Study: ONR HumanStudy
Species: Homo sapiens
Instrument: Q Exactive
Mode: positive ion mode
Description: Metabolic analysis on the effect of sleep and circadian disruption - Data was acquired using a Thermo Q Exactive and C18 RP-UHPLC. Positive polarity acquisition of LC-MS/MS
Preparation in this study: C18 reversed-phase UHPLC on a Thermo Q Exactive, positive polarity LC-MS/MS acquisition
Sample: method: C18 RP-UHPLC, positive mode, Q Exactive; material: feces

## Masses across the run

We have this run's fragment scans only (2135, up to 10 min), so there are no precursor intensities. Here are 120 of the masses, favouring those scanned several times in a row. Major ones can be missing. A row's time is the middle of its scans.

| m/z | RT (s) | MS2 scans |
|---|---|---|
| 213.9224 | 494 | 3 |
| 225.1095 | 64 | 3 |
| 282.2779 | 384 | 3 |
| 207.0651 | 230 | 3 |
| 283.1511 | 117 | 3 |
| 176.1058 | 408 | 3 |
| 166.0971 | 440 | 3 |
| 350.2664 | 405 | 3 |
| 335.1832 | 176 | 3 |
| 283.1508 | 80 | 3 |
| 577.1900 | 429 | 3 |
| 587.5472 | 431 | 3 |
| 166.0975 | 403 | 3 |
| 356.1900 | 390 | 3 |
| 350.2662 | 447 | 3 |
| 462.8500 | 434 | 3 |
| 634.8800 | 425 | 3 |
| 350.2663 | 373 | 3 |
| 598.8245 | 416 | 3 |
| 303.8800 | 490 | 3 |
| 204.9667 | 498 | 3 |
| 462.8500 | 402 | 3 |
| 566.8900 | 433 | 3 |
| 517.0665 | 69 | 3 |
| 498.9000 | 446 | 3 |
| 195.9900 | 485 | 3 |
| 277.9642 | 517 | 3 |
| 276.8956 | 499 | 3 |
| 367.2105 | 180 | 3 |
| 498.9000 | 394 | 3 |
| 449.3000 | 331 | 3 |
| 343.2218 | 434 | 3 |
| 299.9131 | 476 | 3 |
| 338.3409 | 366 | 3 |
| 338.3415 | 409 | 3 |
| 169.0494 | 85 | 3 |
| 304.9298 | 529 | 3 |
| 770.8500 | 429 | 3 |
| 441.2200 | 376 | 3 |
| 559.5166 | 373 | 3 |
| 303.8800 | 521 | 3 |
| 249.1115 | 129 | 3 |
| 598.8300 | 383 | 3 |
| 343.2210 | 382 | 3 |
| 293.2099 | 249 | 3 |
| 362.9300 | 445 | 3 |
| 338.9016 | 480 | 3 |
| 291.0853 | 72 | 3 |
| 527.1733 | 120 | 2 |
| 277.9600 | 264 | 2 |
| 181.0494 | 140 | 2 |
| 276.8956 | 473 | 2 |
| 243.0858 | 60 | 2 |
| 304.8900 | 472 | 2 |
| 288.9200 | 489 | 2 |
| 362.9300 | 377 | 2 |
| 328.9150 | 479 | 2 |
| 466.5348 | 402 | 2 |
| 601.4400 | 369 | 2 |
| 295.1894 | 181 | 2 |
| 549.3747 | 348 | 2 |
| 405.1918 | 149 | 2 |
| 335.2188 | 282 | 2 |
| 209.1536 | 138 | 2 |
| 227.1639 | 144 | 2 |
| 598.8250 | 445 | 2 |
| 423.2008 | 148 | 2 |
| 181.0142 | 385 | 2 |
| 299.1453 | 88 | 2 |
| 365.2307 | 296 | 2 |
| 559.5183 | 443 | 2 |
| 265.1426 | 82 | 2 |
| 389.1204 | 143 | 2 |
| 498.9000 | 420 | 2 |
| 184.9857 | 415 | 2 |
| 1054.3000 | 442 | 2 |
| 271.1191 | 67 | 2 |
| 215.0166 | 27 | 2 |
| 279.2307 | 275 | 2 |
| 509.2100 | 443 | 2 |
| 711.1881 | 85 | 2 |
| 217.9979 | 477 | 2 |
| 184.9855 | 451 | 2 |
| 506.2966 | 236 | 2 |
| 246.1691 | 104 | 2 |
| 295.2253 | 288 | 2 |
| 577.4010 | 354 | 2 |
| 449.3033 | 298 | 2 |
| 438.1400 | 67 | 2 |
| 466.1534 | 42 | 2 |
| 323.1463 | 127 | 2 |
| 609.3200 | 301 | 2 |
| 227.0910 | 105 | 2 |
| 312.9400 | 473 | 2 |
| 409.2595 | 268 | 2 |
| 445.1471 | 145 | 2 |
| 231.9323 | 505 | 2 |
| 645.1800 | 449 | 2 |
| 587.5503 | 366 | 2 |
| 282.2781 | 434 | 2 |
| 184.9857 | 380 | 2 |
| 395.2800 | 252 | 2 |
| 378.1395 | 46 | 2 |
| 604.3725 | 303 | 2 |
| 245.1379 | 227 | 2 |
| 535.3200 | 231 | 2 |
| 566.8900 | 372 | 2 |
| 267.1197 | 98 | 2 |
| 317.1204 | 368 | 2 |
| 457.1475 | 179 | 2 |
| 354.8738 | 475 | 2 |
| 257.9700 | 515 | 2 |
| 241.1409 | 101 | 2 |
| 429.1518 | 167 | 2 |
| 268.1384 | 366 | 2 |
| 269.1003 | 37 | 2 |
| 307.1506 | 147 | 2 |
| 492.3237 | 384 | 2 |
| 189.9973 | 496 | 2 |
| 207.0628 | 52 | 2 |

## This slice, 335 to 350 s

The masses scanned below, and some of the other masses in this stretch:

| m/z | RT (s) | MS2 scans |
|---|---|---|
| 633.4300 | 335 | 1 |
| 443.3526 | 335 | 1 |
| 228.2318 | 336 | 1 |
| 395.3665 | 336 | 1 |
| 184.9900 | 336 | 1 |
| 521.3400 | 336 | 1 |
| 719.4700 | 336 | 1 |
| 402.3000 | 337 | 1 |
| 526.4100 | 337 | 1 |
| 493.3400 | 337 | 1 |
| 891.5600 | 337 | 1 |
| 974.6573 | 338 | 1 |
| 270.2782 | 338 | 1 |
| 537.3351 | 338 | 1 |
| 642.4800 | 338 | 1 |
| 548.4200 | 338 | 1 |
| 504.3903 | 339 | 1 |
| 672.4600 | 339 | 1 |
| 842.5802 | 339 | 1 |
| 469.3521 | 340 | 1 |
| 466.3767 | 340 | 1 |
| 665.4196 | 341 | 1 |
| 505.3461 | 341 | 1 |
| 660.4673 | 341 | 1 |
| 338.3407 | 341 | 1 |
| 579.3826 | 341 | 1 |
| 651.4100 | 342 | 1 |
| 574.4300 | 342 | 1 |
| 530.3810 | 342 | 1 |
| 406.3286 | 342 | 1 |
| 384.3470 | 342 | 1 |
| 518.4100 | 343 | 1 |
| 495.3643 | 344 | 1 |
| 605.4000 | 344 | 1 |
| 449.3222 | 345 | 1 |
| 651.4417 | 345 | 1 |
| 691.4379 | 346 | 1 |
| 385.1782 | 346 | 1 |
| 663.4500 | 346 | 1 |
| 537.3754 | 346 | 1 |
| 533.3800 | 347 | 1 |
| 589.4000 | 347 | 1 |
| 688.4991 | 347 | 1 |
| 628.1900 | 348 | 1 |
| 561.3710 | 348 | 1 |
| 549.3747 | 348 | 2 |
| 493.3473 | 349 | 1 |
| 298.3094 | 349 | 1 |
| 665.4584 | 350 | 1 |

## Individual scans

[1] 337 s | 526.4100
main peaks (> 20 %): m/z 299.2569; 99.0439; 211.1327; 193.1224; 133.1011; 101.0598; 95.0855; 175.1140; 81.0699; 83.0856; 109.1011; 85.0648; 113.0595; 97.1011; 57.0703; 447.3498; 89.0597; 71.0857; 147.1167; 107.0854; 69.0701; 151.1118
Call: Ion C30H56NO6+, likely [M+NH4]+ of C30H52O6; structure open.
Fragment ions: 447.3498 C28H47O4+; 299.2569 C18H35O3+; 211.1327 C12H19O3+; 193.1224 C12H17O2+; 151.1118 C10H15O+; 147.1167 C11H15+; 133.1011 C10H13+; 113.0595 C6H9O2+; 109.1011 C8H13+; 107.0854 C8H11+; 101.0598 C5H9O2+; 99.0439 C5H7O2+; 97.1011 C7H13+; 95.0855 C7H11+; 85.0648 C5H9O+; 83.0856 C6H11+; 81.0699 C6H9+; 71.0857 C5H11+; 69.0701 C5H9+; 57.0703 C4H9+

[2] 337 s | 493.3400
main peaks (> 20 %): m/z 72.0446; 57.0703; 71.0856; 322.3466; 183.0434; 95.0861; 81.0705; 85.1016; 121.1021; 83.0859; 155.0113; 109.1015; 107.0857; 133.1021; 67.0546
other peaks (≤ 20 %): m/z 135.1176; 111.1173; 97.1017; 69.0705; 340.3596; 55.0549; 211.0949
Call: Low-mass fragments fit 135.1176 C10H15+, 133.1021 C10H13+, 121.1021 C9H13+, 111.1173 C8H15+, 109.1015 C8H13+, 107.0857 C8H11+, 97.1017 C7H13+, 95.0861 C7H11+, 85.1016 C6H13+, 83.0859 C6H11+, 81.0705 C6H9+, 72.0446 C3H6NO+, 71.0856 C5H11+, 69.0705 C5H9+, 67.0546 C5H7+, 57.0703 C4H9+, 55.0549 C4H7+. No confident formula. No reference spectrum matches.

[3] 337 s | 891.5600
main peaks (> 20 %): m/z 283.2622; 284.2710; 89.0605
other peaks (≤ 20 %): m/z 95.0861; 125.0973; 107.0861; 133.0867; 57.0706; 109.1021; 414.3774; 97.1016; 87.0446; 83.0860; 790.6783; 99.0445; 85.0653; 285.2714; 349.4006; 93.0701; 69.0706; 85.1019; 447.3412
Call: Low-mass fragments fit 125.0973 C8H13O+, 109.1021 C8H13+, 107.0861 C8H11+, 97.1016 C7H13+, 95.0861 C7H11+, 93.0701 C7H9+, 89.0605 C4H9O2+, 87.0446 C4H7O2+, 85.1019 C6H13+, 83.0860 C6H11+, 69.0706 C5H9+, 57.0706 C4H9+. Possible markers: 89.0605 (polyethylene glycol unit). No confident formula. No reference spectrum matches.

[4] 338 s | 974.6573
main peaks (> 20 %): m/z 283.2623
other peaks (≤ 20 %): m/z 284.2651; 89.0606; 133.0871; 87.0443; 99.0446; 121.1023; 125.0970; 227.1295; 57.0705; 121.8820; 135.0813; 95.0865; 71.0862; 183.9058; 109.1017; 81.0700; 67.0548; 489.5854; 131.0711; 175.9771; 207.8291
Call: Low-mass fragments fit 89.0606 C4H9O2+, 87.0443 C4H7O2+. No confident formula. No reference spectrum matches.

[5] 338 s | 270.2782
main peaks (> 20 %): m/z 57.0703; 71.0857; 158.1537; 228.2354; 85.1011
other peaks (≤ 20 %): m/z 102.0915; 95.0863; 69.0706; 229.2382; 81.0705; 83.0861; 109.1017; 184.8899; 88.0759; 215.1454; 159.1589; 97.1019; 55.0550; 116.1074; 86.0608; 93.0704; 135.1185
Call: Formula candidates: C17H36NO+, score 0.66. Top candidate: [M+H]+ of C17H35NO. Assuming C17H36NO+: peaks explained: 158.1537 C9H20NO+, 116.1074 C6H14NO+, 109.1017 C8H13+, 102.0915 C5H12NO+, 97.1019 C7H13+, 95.0863 C7H11+, 93.0704 C7H9+, 88.0759 C4H10NO+, 86.0608 C4H8NO+, 85.1011 C6H13+, 83.0861 C6H11+, 81.0705 C6H9+, 71.0857 C5H11+, 69.0706 C5H9+, 57.0703 C4H9+, 55.0550 C4H7+. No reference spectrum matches.

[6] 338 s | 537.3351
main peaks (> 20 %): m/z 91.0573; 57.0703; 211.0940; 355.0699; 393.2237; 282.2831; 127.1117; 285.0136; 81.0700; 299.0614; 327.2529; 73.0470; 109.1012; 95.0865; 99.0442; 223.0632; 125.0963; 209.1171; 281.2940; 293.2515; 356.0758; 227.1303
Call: The ion is C28H50NaO8+.
Fragment ions: 393.2237 C20H34NaO6+; 211.0940 C9H16NaO4+; 209.1171 C12H17O3+; 127.1117 C8H15O+; 125.0963 C8H13O+; 109.1012 C8H13+; 99.0442 C5H7O2+; 95.0865 C7H11+; 81.0700 C6H9+; 57.0703 C4H9+

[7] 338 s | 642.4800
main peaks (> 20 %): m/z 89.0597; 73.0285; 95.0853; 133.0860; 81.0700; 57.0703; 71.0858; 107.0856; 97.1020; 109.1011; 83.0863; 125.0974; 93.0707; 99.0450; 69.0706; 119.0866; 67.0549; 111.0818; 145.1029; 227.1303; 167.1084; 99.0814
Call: The ion is C32H68NO11+. A better scan would help confirm this.
Fragment ions: 133.0860 C6H13O3+; 125.0974 C8H13O+; 119.0866 C9H11+; 111.0818 C7H11O+; 109.1011 C8H13+; 107.0856 C8H11+; 99.0814 C6H11O+; 99.0450 C5H7O2+; 97.1020 C7H13+; 95.0853 C7H11+; 93.0707 C7H9+; 89.0597 C4H9O2+; 83.0863 C6H11+; 81.0700 C6H9+; 73.0285 C3H5O2+; 71.0858 C5H11+; 69.0706 C5H9+; 67.0549 C5H7+; 57.0703 C4H9+

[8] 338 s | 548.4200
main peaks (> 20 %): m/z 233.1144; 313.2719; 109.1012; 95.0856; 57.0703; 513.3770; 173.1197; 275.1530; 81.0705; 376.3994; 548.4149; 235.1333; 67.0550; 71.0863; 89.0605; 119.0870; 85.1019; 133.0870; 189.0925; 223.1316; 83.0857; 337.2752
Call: Low-mass fragments fit 109.1012 C8H13+, 95.0856 C7H11+, 89.0605 C4H9O2+, 85.1019 C6H13+, 83.0857 C6H11+, 81.0705 C6H9+, 71.0863 C5H11+, 67.0550 C5H7+, 57.0703 C4H9+. Possible markers: 89.0605 (polyethylene glycol unit). No confident formula. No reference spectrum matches.

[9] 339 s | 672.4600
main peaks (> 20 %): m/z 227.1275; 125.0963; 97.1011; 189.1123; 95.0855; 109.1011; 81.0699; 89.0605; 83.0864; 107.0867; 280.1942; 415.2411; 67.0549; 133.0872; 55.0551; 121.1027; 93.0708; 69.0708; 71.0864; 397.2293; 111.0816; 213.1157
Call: Low-mass fragments fit 111.0816 C7H11O+, 109.1011 C8H13+, 107.0867 C8H11+, 97.1011 C7H13+, 95.0855 C7H11+, 93.0708 C7H9+, 89.0605 C4H9O2+, 83.0864 C6H11+, 81.0699 C6H9+, 71.0864 C5H11+, 69.0708 C5H9+, 67.0549 C5H7+, 55.0551 C4H7+. Possible markers: 89.0605 (polyethylene glycol unit). No confident formula. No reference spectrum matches.

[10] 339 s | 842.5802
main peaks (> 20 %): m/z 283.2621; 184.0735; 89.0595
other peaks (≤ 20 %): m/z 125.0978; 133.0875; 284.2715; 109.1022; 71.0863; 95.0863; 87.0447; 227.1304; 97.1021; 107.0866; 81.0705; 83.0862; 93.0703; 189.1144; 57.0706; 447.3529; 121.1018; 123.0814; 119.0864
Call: Low-mass fragments fit 123.0814 C8H11O+, 121.1018 C9H13+, 119.0864 C9H11+, 109.1022 C8H13+, 107.0866 C8H11+, 97.1021 C7H13+, 95.0863 C7H11+, 93.0703 C7H9+, 89.0595 C4H9O2+, 87.0447 C4H7O2+, 83.0862 C6H11+, 81.0705 C6H9+, 71.0863 C5H11+, 57.0706 C4H9+. Possible markers: 89.0595 (polyethylene glycol unit). No confident formula. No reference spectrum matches.

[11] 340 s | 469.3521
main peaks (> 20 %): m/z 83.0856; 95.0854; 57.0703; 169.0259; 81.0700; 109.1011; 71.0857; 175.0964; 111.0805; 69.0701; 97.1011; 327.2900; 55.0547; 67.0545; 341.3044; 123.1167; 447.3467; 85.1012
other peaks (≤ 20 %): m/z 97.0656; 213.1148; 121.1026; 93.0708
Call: Best ion formula, uncertain: C27H49O6+.
Fragment ions: 341.3044 C21H41O3+; 327.2900 C20H39O3+; 175.0964 C8H15O4+; 123.1167 C9H15+; 111.0805 C7H11O+; 109.1011 C8H13+; 97.1011 C7H13+; 97.0656 C6H9O+; 95.0854 C7H11+; 93.0708 C7H9+; 85.1012 C6H13+; 83.0856 C6H11+; 81.0700 C6H9+; 71.0857 C5H11+; 69.0701 C5H9+; 67.0545 C5H7+; 57.0703 C4H9+; 55.0547 C4H7+

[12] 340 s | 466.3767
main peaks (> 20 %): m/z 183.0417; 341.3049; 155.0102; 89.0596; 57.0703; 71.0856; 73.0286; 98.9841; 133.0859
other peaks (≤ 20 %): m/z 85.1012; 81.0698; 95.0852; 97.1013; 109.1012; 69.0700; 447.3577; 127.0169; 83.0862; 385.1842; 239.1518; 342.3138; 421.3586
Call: Ion C24H52NO7+, likely [M+NH4]+ of C24H48O7; structure open.
Fragment ions: 341.3049 C21H41O3+; 109.1012 C8H13+; 97.1013 C7H13+; 95.0852 C7H11+; 85.1012 C6H13+; 83.0862 C6H11+; 81.0698 C6H9+; 73.0286 C3H5O2+; 71.0856 C5H11+; 69.0700 C5H9+; 57.0703 C4H9+

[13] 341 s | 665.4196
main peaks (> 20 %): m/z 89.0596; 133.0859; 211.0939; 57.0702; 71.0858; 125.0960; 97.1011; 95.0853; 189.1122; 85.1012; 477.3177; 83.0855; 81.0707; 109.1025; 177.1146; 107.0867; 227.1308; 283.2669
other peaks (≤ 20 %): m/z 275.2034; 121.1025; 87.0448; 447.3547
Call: Best ion formula, uncertain: C35H62NaO10+.
Fragment ions: 211.0939 C9H16NaO4+; 189.1122 C9H17O4+; 125.0960 C8H13O+; 121.1025 C9H13+; 109.1025 C8H13+; 107.0867 C8H11+; 97.1011 C7H13+; 95.0853 C7H11+; 87.0448 C4H7O2+; 85.1012 C6H13+; 83.0855 C6H11+; 81.0707 C6H9+; 71.0858 C5H11+; 57.0702 C4H9+

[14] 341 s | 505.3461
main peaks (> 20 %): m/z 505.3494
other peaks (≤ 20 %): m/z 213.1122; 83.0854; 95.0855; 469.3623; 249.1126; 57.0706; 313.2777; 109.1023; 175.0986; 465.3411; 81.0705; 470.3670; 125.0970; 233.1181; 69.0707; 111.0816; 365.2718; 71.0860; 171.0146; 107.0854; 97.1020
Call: Best ion formula, uncertain: C28H50NaO6+. Another ion of the same compound would help confirm this.
Fragment ions: 505.3494 precursor; 249.1126 C14H17O4+; 233.1181 C14H17O3+; 213.1122 C11H17O4+; 125.0970 C8H13O+; 111.0816 C7H11O+; 109.1023 C8H13+; 107.0854 C8H11+; 97.1020 C7H13+; 95.0855 C7H11+; 83.0854 C6H11+; 81.0705 C6H9+; 71.0860 C5H11+; 69.0707 C5H9+; 57.0706 C4H9+

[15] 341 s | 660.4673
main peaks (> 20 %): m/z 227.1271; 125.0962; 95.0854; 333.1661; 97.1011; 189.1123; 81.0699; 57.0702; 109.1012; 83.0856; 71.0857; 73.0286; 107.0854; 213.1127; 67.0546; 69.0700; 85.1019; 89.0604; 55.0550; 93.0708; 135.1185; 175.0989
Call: The ion is C35H66NO10+. Class: Glycerolipids. A better scan would help confirm this.
Fragment ions: 227.1271 C12H19O4+; 213.1127 C11H17O4+; 189.1123 C9H17O4+; 125.0962 C8H13O+; 109.1012 C8H13+; 107.0854 C8H11+; 97.1011 C7H13+; 95.0854 C7H11+; 93.0708 C7H9+; 85.1019 C6H13+; 83.0856 C6H11+; 81.0699 C6H9+; 73.0286 C3H5O2+; 71.0857 C5H11+; 69.0700 C5H9+; 67.0546 C5H7+; 57.0702 C4H9+; 55.0550 C4H7+

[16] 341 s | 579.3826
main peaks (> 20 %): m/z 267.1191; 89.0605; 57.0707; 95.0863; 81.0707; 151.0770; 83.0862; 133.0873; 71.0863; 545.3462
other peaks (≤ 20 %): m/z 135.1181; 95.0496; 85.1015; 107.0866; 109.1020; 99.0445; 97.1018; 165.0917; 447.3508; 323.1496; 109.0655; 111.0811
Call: Best ion formula, uncertain: C31H56NaO8+.
Fragment ions: 267.1191 C12H20NaO5+; 165.0917 C10H13O2+; 135.1181 C10H15+; 111.0811 C7H11O+; 109.1020 C8H13+; 109.0655 C7H9O+; 107.0866 C8H11+; 99.0445 C5H7O2+; 97.1018 C7H13+; 95.0863 C7H11+; 95.0496 C6H7O+; 85.1015 C6H13+; 83.0862 C6H11+; 81.0707 C6H9+; 71.0863 C5H11+; 57.0707 C4H9+

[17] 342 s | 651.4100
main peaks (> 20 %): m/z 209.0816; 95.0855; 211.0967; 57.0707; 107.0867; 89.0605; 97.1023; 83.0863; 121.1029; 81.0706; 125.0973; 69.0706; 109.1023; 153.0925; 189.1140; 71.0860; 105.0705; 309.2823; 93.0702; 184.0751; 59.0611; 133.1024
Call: Best ion formula, uncertain: C36H59O10+.
Fragment ions: 211.0967 C11H15O4+; 209.0816 C11H13O4+; 133.1024 C10H13+; 125.0973 C8H13O+; 109.1023 C8H13+; 107.0867 C8H11+; 105.0705 C8H9+; 97.1023 C7H13+; 95.0855 C7H11+; 93.0702 C7H9+; 83.0863 C6H11+; 81.0706 C6H9+; 71.0860 C5H11+; 69.0706 C5H9+; 57.0707 C4H9+

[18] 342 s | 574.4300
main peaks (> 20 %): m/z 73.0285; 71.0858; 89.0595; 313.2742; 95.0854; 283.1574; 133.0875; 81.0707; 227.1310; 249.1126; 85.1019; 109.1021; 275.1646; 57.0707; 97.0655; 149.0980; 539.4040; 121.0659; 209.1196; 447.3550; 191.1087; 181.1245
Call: The ion is C31H60NO8+. A better scan would help confirm this.
Fragment ions: 313.2742 C19H37O3+; 275.1646 C17H23O3+; 249.1126 C14H17O4+; 121.0659 C8H9O+; 109.1021 C8H13+; 97.0655 C6H9O+; 95.0854 C7H11+; 85.1019 C6H13+; 81.0707 C6H9+; 73.0285 C3H5O2+; 71.0858 C5H11+; 57.0707 C4H9+

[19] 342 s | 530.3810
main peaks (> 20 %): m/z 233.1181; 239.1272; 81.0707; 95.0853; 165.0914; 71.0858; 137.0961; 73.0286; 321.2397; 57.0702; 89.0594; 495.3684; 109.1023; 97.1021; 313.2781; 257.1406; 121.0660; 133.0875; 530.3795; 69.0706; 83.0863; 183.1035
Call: Low-mass fragments fit 109.1023 C8H13+, 97.1021 C7H13+, 95.0853 C7H11+, 89.0594 C4H9O2+, 83.0863 C6H11+, 81.0707 C6H9+, 73.0286 C3H5O2+, 71.0858 C5H11+, 69.0706 C5H9+, 57.0702 C4H9+. Possible markers: 89.0594 (polyethylene glycol unit). No confident formula. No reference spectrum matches.

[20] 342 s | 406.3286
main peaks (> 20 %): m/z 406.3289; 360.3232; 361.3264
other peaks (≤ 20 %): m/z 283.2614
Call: Best ion formula, uncertain: C25H44NO3+. A better scan would help confirm this.
Fragment ions: 406.3289 precursor; 360.3232 C24H42NO+; 283.2614 C18H35O2+
Candidates for C25H43NO3 [M+H]+, with the chance of each: 2-amino-3-(4-hexadecoxyphenyl)propanoic acid, CCCCCCCCCCCCCCCCOc1ccc(CC(N)C(=O)O)cc1, p=14%; 2-(hexadecylamino)-3-(4-hydroxyphenyl)propanoic acid, CCCCCCCCCCCCCCCCNC(Cc1ccc(O)cc1)C(=O)O, p=7%; other, p=79%

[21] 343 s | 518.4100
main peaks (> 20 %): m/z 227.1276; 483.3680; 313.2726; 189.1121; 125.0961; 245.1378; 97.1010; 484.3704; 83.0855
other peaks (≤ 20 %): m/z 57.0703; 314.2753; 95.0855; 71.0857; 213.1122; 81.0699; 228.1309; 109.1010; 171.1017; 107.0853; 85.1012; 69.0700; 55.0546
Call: Best ion formula, uncertain: C28H56NO7+.
Fragment ions: 483.3680 C28H51O6+; 313.2726 C19H37O3+; 245.1378 C12H21O5+; 227.1276 C12H19O4+; 213.1122 C11H17O4+; 189.1121 C9H17O4+; 171.1017 C9H15O3+; 125.0961 C8H13O+; 109.1010 C8H13+; 107.0853 C8H11+; 97.1010 C7H13+; 95.0855 C7H11+; 85.1012 C6H13+; 83.0855 C6H11+; 81.0699 C6H9+; 71.0857 C5H11+; 69.0700 C5H9+; 57.0703 C4H9+; 55.0546 C4H7+

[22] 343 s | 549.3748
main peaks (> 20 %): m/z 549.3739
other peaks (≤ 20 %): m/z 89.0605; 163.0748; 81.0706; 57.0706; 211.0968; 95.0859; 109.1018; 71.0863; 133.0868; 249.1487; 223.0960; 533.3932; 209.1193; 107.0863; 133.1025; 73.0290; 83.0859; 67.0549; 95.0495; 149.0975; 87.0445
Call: Best ion formula, uncertain: C30H54NaO7+.
Fragment ions: 549.3739 precursor; 249.1487 C15H21O3+; 223.0960 C12H15O4+; 211.0968 C11H15O4+; 163.0748 C10H11O2+; 133.1025 C10H13+; 109.1018 C8H13+; 107.0863 C8H11+; 95.0859 C7H11+; 95.0495 C6H7O+; 87.0445 C4H7O2+; 83.0859 C6H11+; 81.0706 C6H9+; 73.0290 C3H5O2+; 71.0863 C5H11+; 67.0549 C5H7+; 57.0706 C4H9+

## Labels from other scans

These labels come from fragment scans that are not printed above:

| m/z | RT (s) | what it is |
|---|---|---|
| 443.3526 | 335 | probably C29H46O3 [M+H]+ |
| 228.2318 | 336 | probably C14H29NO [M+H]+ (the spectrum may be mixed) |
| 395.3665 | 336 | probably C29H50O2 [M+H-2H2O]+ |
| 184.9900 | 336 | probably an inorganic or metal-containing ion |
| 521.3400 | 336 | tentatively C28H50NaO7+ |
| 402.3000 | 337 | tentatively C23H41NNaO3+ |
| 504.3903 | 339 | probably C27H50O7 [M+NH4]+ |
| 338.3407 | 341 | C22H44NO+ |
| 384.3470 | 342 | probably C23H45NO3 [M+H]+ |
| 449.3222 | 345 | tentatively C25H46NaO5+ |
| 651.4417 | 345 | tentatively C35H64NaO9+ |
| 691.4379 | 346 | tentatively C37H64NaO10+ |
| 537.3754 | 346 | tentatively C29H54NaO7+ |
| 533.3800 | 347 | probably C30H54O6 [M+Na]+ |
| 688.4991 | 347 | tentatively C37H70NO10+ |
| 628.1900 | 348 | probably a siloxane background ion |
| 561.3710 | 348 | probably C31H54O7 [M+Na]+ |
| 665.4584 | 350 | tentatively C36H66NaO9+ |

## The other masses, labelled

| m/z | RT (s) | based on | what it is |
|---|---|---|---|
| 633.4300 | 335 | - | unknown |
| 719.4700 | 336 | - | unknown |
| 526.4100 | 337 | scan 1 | probably C30H52O6 [M+NH4]+ |
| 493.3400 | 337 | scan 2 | unknown |
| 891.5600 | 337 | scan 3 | unknown |
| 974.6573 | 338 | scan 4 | unknown |
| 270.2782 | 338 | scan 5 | unknown |
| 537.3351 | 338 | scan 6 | C28H50NaO8+ |
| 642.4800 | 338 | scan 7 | probably C32H68NO11+ |
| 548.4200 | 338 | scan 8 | unknown |
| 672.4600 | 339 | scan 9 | unknown |
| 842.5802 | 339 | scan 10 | unknown |
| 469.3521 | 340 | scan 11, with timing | probably [M+H-H2O]+ of the molecule that gives 504.3903 (C27H50O7) |
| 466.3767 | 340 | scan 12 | probably C24H48O7 [M+NH4]+ |
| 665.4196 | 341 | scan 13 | tentatively C35H62NaO10+ |
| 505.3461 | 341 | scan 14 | tentatively C28H50NaO6+ |
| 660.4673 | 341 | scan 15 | probably C35H66NO10+ |
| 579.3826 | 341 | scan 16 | tentatively C31H56NaO8+ |
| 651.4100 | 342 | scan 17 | tentatively C36H59O10+ |
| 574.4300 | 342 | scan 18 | probably C31H60NO8+ |
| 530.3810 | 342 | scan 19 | unknown |
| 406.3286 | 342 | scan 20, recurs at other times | tentatively C25H44NO3+ (perhaps background, or a peak's tail) |
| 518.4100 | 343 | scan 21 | tentatively C28H56NO7+ |
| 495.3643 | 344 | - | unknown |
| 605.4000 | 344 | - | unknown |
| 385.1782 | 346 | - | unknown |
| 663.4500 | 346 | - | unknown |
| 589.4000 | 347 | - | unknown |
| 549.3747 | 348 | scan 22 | tentatively C30H54NaO7+ |
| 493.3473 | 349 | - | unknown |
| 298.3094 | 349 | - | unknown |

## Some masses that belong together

- At 339 s, 2 masses probably come from one molecule, C27H50O7: 504.3903 [M+NH4]+ and 469.3521 [M+H-H2O]+.